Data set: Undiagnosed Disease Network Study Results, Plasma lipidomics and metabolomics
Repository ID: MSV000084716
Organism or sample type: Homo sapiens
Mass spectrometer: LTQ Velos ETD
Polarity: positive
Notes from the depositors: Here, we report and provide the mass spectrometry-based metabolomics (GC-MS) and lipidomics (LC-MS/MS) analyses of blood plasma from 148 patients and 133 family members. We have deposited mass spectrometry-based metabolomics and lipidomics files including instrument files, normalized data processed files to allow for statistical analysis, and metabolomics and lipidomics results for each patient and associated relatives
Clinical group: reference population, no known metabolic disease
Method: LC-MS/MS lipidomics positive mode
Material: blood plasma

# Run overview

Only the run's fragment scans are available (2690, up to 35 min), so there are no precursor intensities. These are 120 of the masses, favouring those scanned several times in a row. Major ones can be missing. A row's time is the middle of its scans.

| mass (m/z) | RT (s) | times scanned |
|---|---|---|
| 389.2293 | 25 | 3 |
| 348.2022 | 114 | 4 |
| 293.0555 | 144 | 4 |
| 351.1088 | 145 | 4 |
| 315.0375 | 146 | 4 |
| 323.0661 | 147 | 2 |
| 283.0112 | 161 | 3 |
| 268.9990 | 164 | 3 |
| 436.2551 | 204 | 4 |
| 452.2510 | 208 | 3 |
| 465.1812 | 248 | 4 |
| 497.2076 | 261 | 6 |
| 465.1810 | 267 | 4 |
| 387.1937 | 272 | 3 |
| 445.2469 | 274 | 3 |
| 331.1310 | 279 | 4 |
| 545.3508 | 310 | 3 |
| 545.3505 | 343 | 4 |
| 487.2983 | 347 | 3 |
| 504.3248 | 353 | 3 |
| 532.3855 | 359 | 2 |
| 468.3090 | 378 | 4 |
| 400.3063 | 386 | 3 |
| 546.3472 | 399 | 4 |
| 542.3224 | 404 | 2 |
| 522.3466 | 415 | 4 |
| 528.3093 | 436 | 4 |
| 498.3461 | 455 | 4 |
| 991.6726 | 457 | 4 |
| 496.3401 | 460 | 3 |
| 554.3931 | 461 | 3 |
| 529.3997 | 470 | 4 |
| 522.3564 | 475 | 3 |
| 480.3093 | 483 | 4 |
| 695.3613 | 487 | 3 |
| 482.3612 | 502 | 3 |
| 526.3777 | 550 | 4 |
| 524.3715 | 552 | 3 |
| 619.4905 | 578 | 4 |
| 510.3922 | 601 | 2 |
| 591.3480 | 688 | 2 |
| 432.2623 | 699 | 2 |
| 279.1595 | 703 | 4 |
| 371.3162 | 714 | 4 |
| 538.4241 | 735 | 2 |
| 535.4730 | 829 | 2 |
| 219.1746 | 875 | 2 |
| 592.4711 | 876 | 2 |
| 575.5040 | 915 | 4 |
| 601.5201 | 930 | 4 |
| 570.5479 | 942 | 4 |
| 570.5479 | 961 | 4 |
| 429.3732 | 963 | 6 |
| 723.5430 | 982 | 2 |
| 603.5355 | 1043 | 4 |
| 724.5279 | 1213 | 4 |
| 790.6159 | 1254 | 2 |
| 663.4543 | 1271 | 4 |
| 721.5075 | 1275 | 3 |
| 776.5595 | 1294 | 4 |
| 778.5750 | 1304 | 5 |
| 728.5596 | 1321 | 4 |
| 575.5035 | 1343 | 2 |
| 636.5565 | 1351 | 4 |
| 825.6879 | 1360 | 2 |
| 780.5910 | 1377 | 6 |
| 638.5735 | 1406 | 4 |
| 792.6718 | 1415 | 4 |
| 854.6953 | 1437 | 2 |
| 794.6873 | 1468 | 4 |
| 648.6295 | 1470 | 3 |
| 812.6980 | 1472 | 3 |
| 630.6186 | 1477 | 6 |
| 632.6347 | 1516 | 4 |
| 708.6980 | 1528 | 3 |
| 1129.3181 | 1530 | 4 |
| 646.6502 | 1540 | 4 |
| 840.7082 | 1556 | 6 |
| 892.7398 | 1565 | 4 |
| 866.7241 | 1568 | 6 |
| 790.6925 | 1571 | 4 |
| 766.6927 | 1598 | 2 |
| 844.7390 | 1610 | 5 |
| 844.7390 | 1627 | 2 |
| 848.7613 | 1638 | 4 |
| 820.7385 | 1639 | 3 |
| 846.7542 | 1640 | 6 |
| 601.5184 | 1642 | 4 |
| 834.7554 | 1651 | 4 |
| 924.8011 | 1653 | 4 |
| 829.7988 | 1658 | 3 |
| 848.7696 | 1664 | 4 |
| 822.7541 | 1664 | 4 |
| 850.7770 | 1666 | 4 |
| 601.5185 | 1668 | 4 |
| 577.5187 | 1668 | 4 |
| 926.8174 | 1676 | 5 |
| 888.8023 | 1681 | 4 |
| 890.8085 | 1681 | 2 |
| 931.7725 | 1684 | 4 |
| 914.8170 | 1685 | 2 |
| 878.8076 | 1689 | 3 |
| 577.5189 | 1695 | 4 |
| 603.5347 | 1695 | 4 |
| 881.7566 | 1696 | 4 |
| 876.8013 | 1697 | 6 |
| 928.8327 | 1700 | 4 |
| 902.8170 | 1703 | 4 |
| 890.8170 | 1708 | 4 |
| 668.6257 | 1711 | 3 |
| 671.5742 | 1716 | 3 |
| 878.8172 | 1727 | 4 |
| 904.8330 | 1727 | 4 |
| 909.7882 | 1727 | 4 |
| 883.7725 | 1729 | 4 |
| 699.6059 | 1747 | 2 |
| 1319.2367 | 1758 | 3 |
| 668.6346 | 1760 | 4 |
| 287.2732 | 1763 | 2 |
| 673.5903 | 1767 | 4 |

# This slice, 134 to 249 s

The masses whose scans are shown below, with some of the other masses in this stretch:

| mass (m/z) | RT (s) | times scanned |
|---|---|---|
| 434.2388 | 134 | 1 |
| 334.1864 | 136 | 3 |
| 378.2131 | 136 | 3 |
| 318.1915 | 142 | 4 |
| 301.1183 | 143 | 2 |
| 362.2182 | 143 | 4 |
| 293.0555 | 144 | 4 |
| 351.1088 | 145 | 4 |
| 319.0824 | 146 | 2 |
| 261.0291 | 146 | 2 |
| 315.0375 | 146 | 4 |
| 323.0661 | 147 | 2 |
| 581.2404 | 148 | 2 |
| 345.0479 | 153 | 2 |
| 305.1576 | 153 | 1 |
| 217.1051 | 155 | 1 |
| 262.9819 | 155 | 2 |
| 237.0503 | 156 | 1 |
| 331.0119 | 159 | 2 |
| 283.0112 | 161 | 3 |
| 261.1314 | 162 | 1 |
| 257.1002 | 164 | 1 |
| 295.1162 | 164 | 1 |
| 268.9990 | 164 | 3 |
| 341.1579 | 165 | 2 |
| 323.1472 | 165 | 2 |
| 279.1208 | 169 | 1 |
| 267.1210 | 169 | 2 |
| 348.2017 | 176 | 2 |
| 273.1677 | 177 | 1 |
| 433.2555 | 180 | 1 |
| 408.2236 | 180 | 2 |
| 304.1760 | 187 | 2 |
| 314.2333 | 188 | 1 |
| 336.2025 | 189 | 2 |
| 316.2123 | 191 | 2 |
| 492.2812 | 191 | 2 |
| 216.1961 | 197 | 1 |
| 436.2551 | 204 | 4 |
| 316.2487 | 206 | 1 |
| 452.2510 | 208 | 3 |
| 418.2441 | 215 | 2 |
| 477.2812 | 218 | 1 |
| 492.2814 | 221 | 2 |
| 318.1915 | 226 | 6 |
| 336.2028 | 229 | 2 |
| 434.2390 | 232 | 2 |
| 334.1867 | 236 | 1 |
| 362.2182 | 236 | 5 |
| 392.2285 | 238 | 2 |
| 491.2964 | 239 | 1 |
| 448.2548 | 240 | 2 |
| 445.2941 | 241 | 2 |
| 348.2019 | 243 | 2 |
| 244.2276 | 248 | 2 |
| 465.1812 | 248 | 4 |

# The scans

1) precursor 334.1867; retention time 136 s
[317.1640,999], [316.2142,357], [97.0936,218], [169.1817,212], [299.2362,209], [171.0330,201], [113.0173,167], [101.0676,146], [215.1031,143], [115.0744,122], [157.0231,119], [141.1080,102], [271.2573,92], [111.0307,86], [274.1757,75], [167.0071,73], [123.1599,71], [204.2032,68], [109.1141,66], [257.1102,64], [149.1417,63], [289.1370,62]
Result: Ion formula C15H28NO7+; adduct and structure open. A better scan would help confirm this.

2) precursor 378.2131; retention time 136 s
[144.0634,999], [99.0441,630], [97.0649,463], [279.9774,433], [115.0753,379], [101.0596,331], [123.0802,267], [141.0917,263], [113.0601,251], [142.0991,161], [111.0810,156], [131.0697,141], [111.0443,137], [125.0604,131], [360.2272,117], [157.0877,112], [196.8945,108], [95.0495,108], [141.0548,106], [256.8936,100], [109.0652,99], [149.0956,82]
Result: Ion formula probably C17H32NO8+. The call may need more than this one scan. (p = 0.63).
Assigned peaks:
  149.0956: C10H13O+
  141.0917: C8H13O2+
  141.0548: C7H9O3+
  131.0697: C6H11O3+
  125.0604: C7H9O2+
  123.0802: C8H11O+
  115.0753: C6H11O2+
  113.0601: C6H9O2+
  111.0810: C7H11O+
  111.0443: C6H7O2+
  109.0652: C7H9O+
  101.0596: C5H9O2+
  99.0441: C5H7O2+
  97.0649: C6H9O+
  95.0495: C6H7O+

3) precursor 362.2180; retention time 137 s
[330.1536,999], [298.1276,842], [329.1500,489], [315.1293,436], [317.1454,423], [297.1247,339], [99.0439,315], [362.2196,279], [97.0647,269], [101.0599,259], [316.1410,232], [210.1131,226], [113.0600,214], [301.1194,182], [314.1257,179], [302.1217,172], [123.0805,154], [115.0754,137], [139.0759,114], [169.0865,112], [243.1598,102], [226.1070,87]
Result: Ion formula C17H32NO7+; adduct and structure open. A better scan would help confirm this.

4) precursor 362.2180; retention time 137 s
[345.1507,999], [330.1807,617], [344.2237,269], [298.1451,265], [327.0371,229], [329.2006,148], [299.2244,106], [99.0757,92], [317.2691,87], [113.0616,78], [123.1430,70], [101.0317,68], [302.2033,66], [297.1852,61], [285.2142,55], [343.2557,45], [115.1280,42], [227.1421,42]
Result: Ion formula C17H32NO7+; adduct and structure open. A better scan would help confirm this. Some main peaks are unassigned, so the spectrum may be mixed.

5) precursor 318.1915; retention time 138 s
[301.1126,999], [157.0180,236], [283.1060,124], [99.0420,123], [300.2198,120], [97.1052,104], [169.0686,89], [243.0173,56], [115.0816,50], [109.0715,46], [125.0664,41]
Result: Ion formula C15H28NO6+; adduct and structure open. A better scan would help confirm this. Some main peaks are unassigned, so the spectrum may be mixed.

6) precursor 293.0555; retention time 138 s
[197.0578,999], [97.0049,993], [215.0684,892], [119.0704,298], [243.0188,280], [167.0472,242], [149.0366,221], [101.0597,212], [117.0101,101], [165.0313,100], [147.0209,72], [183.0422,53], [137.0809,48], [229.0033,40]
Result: Reads as inorganic or metal-containing ion. A better scan would help confirm this. (p = 0.78)

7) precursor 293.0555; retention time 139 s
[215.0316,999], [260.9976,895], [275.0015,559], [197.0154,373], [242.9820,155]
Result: Reads as inorganic or metal-containing ion. A better scan would help confirm this. (p = 0.78)

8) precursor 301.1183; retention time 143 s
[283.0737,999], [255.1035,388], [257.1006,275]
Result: Ion formula probably C16H17N2O4+. Some main peaks are unassigned, so the spectrum may be mixed.

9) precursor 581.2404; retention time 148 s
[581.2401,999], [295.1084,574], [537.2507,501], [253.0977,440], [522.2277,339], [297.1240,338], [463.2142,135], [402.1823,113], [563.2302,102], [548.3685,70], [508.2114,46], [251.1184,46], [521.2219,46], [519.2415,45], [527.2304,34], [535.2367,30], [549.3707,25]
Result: Likely formula C33H32N4O6 ([M+H]+, ion C33H33N4O6+). (p = 0.75). Likely class: Tetrapyrroles and derivatives.
Assigned peaks:
  581.2401: C33H33N4O6+ precursor
  563.2302: C33H31N4O5+ loss of H2O
  537.2507: C32H33N4O4+ loss of CO2
  535.2367: C32H31N4O4+ loss of CH2O2
  527.2304: C30H31N4O5+ loss of C3H2O
  519.2415: C32H31N4O3+ loss of CH2O3
  402.1823: C24H24N3O3+ loss of C9H9NO3
  297.1240: C17H17N2O3+
  295.1084: C17H15N2O3+
  253.0977: C15H13N2O2+
  251.1184: C16H15N2O+

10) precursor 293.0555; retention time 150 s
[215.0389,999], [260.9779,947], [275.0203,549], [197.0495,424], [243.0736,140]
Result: Reads as inorganic or metal-containing ion. A better scan would help confirm this. (p = 0.78)

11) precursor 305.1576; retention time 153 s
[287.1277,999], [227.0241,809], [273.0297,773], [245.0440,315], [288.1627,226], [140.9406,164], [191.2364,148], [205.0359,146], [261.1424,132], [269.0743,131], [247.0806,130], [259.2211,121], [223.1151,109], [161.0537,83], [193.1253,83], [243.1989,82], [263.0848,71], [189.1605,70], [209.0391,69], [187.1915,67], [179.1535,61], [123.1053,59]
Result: Ion formula probably C12H26NaO7+. This ion alone may not settle the call. Some main peaks are unassigned, so the spectrum may be mixed.

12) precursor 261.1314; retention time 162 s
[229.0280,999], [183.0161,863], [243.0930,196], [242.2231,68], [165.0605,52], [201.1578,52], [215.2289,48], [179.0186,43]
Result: Ion formula C10H22NaO6+; adduct and structure open. This ion alone may not settle the call. Some main peaks are unassigned, so the spectrum may be mixed.

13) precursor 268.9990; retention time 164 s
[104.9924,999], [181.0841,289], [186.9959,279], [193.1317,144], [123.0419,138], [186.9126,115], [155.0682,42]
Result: Ion formula probably C10H7Cl2N4O+. A better scan would help confirm this.

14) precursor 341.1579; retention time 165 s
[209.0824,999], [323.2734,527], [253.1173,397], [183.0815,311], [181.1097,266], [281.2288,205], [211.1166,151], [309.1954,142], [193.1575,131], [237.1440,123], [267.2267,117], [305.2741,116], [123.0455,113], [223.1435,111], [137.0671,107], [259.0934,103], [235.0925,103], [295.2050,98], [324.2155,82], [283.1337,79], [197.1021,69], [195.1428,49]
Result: Ion formula probably C15H26NaO7+. A better scan would help confirm this. Some main peaks are unassigned, so the spectrum may be mixed.

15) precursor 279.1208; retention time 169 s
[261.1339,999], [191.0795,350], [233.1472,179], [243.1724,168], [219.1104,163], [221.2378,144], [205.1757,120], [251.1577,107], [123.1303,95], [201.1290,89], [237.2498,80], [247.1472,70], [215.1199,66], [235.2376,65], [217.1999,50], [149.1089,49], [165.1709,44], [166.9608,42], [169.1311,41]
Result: Ion formula probably C13H20NaO5+. A better scan would help confirm this. Some main peaks are unassigned, so the spectrum may be mixed.

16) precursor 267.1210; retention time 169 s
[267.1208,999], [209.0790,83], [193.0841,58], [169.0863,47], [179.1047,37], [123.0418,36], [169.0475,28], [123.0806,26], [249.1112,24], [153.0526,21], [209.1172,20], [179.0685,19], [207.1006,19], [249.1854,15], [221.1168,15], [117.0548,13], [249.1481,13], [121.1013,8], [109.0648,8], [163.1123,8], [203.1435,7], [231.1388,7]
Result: Likely formula C12H20O5 ([M+Na]+, ion C12H20NaO5+). (p = 0.82).
Assigned peaks:
  267.1208: C12H20NaO5+ precursor
  249.1112: C12H18NaO4+ loss of H2O
  209.1172: C12H17O3+
  209.0790: C9H14NaO4+ loss of C3H6O
  193.0841: C9H14NaO3+ loss of C3H6O2
  179.1047: C9H16NaO2+ loss of C3H4O3
  179.0685: C8H12NaO3+ loss of C4H8O2
  169.0863: C9H13O3+ loss of C3H7NaO2
  169.0475: C6H10NaO4+ loss of C6H10O
  163.1123: C11H15O+
  153.0526: C6H10NaO3+ loss of C6H10O2
  123.0806: C8H11O+ loss of C4H9NaO4
  123.0418: C5H8NaO2+ loss of C7H12O3
  121.1013: C9H13+ loss of C3H7NaO5
  117.0548: C5H9O3+ loss of C7H11NaO2
  109.0648: C7H9O+ loss of C5H11NaO4

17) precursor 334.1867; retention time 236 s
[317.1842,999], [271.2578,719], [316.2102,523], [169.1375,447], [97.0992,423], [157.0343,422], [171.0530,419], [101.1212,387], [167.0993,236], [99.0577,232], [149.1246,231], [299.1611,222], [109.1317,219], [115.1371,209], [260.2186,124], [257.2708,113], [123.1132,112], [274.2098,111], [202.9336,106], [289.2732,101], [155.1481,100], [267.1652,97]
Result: Ion formula C15H28NO7+; adduct and structure open. A better scan would help confirm this. Some main peaks are unassigned, so the spectrum may be mixed.

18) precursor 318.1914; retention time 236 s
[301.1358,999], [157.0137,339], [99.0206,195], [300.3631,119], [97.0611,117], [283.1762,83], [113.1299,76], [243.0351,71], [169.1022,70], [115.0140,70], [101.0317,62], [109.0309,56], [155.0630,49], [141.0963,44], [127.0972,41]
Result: Ion formula C15H28NO6+; adduct and structure open. A better scan would help confirm this. Some main peaks are unassigned, so the spectrum may be mixed.

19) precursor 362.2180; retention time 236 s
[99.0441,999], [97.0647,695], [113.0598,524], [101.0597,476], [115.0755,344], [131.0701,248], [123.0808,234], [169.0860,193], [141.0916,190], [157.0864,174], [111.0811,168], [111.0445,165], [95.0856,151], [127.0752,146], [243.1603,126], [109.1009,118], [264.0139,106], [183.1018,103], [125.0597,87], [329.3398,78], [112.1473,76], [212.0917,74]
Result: Likely formula C17H28O7 ([M+NH4]+, ion C17H32NO7+). (p = 0.78).
Assigned peaks:
  243.1603: C13H23O4+ loss of C4H9NO3
  183.1018: C10H15O3+ loss of C7H17NO4
  169.0860: C9H13O3+ loss of C8H19NO4
  157.0864: C8H13O3+
  141.0916: C8H13O2+
  131.0701: C6H11O3+
  127.0752: C7H11O2+
  125.0597: C7H9O2+
  123.0808: C8H11O+
  115.0755: C6H11O2+
  113.0598: C6H9O2+
  111.0811: C7H11O+
  111.0445: C6H7O2+
  109.1009: C8H13+
  101.0597: C5H9O2+
  99.0441: C5H7O2+
  97.0647: C6H9O+
  95.0856: C7H11+

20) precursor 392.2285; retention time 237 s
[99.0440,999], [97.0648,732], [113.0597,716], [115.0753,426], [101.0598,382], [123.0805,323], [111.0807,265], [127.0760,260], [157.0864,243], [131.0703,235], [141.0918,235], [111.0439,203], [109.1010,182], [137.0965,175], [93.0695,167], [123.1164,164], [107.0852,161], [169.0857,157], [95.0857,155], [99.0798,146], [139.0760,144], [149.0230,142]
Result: Ion formula probably C18H34NO8+. (p = 0.64).
Assigned peaks:
  169.0857: C9H13O3+
  157.0864: C8H13O3+
  149.0230: C8H5O3+
  141.0918: C8H13O2+
  139.0760: C8H11O2+
  137.0965: C9H13O+
  131.0703: C6H11O3+
  127.0760: C7H11O2+
  123.1164: C9H15+
  123.0805: C8H11O+
  115.0753: C6H11O2+
  113.0597: C6H9O2+
  111.0807: C7H11O+
  111.0439: C6H7O2+
  109.1010: C8H13+
  107.0852: C8H11+
  101.0598: C5H9O2+
  99.0798: C6H11O+
  99.0440: C5H7O2+
  97.0648: C6H9O+
  95.0857: C7H11+
  93.0695: C7H9+

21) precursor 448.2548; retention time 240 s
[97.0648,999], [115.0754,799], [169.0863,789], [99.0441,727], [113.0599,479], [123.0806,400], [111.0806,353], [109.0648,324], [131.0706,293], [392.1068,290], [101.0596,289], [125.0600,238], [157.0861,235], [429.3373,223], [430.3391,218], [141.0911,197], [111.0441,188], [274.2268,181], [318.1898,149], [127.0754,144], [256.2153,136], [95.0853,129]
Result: Ion formula probably C21H38NO9+. (p = 0.59).
Assigned peaks:
  169.0863: C9H13O3+
  157.0861: C8H13O3+
  141.0911: C8H13O2+
  131.0706: C6H11O3+
  127.0754: C7H11O2+
  125.0600: C7H9O2+
  123.0806: C8H11O+
  115.0754: C6H11O2+
  113.0599: C6H9O2+
  111.0806: C7H11O+
  111.0441: C6H7O2+
  109.0648: C7H9O+
  101.0596: C5H9O2+
  99.0441: C5H7O2+
  97.0648: C6H9O+
  95.0853: C7H11+

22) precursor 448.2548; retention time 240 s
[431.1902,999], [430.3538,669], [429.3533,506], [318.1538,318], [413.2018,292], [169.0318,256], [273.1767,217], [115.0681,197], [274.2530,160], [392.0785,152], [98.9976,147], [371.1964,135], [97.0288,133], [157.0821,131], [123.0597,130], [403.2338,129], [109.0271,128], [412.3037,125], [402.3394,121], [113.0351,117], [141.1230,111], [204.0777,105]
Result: Precursor loses CH3NO to 403.2338. Low-mass fragments fit 113.0351 C4H5N2O2+, 97.0288 C5H5O2+.

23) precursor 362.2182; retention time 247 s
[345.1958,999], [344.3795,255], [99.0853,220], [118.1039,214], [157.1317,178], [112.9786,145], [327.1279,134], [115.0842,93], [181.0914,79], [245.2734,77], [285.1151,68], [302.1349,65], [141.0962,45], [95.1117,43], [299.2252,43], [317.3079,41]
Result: Ion formula C17H32NO7+; adduct and structure open. A better scan would help confirm this. Some main peaks are unassigned, so the spectrum may be mixed.

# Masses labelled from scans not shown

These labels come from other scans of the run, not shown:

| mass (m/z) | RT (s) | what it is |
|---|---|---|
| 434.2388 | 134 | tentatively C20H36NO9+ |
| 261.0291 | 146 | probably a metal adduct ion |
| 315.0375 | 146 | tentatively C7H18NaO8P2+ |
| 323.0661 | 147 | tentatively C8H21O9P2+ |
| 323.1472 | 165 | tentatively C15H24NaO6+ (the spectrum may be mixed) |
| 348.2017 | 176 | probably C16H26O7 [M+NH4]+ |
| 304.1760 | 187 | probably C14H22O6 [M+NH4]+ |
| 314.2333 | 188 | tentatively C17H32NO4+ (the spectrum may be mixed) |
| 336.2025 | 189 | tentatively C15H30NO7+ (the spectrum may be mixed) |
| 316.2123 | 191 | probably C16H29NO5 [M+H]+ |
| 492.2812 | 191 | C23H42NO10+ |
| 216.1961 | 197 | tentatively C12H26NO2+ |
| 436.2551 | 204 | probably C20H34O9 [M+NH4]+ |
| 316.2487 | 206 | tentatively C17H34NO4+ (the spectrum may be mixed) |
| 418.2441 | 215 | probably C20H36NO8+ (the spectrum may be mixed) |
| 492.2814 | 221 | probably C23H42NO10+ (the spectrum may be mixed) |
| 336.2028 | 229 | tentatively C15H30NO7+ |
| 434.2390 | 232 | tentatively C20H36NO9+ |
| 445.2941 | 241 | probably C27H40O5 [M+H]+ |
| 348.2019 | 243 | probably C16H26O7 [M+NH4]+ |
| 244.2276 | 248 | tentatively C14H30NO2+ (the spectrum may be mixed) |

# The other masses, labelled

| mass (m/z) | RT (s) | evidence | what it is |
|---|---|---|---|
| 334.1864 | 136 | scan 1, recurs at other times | probably C15H28NO7+ (perhaps background, or a peak's tail) |
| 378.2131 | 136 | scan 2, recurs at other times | tentatively C17H32NO8+ (perhaps background, or a peak's tail) |
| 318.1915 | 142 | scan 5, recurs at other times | probably C15H28NO6+ (the spectrum may be mixed) (perhaps background, or a peak's tail) |
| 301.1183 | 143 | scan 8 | tentatively C16H17N2O4+ (the spectrum may be mixed) |
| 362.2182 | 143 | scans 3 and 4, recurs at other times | probably C17H32NO7+ (perhaps background, or a peak's tail) |
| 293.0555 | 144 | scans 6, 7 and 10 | probably an inorganic or metal-containing ion |
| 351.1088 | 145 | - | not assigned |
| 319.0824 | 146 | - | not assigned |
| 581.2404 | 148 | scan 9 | probably C33H32N4O6 [M+H]+ |
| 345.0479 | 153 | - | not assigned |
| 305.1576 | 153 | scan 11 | tentatively C12H26NaO7+ (the spectrum may be mixed) |
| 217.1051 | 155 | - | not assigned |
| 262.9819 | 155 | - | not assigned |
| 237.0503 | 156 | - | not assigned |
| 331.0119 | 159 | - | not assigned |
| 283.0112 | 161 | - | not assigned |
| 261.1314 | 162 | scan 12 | probably C10H22NaO6+ (the spectrum may be mixed) |
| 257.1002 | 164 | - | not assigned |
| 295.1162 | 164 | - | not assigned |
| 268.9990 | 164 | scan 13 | tentatively C10H7Cl2N4O+ |
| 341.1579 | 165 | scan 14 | tentatively C15H26NaO7+ (the spectrum may be mixed) |
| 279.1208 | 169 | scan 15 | tentatively C13H20NaO5+ (the spectrum may be mixed) |
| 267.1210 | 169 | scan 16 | probably C12H20O5 [M+Na]+ |
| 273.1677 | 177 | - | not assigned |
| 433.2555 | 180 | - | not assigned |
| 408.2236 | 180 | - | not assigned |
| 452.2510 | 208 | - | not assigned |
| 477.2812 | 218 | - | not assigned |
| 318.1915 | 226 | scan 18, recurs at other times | probably C15H28NO6+ (the spectrum may be mixed) (perhaps background, or a peak's tail) |
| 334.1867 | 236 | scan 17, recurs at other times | probably C15H28NO7+ (the spectrum may be mixed) (perhaps background, or a peak's tail) |
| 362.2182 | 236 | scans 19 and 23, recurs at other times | probably C17H28O7 [M+NH4]+ (perhaps background, or a peak's tail) |
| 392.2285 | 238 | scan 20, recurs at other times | tentatively C18H34NO8+ (perhaps background, or a peak's tail) |
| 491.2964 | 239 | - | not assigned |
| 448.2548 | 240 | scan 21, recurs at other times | tentatively C21H38NO9+ (perhaps background, or a peak's tail) |
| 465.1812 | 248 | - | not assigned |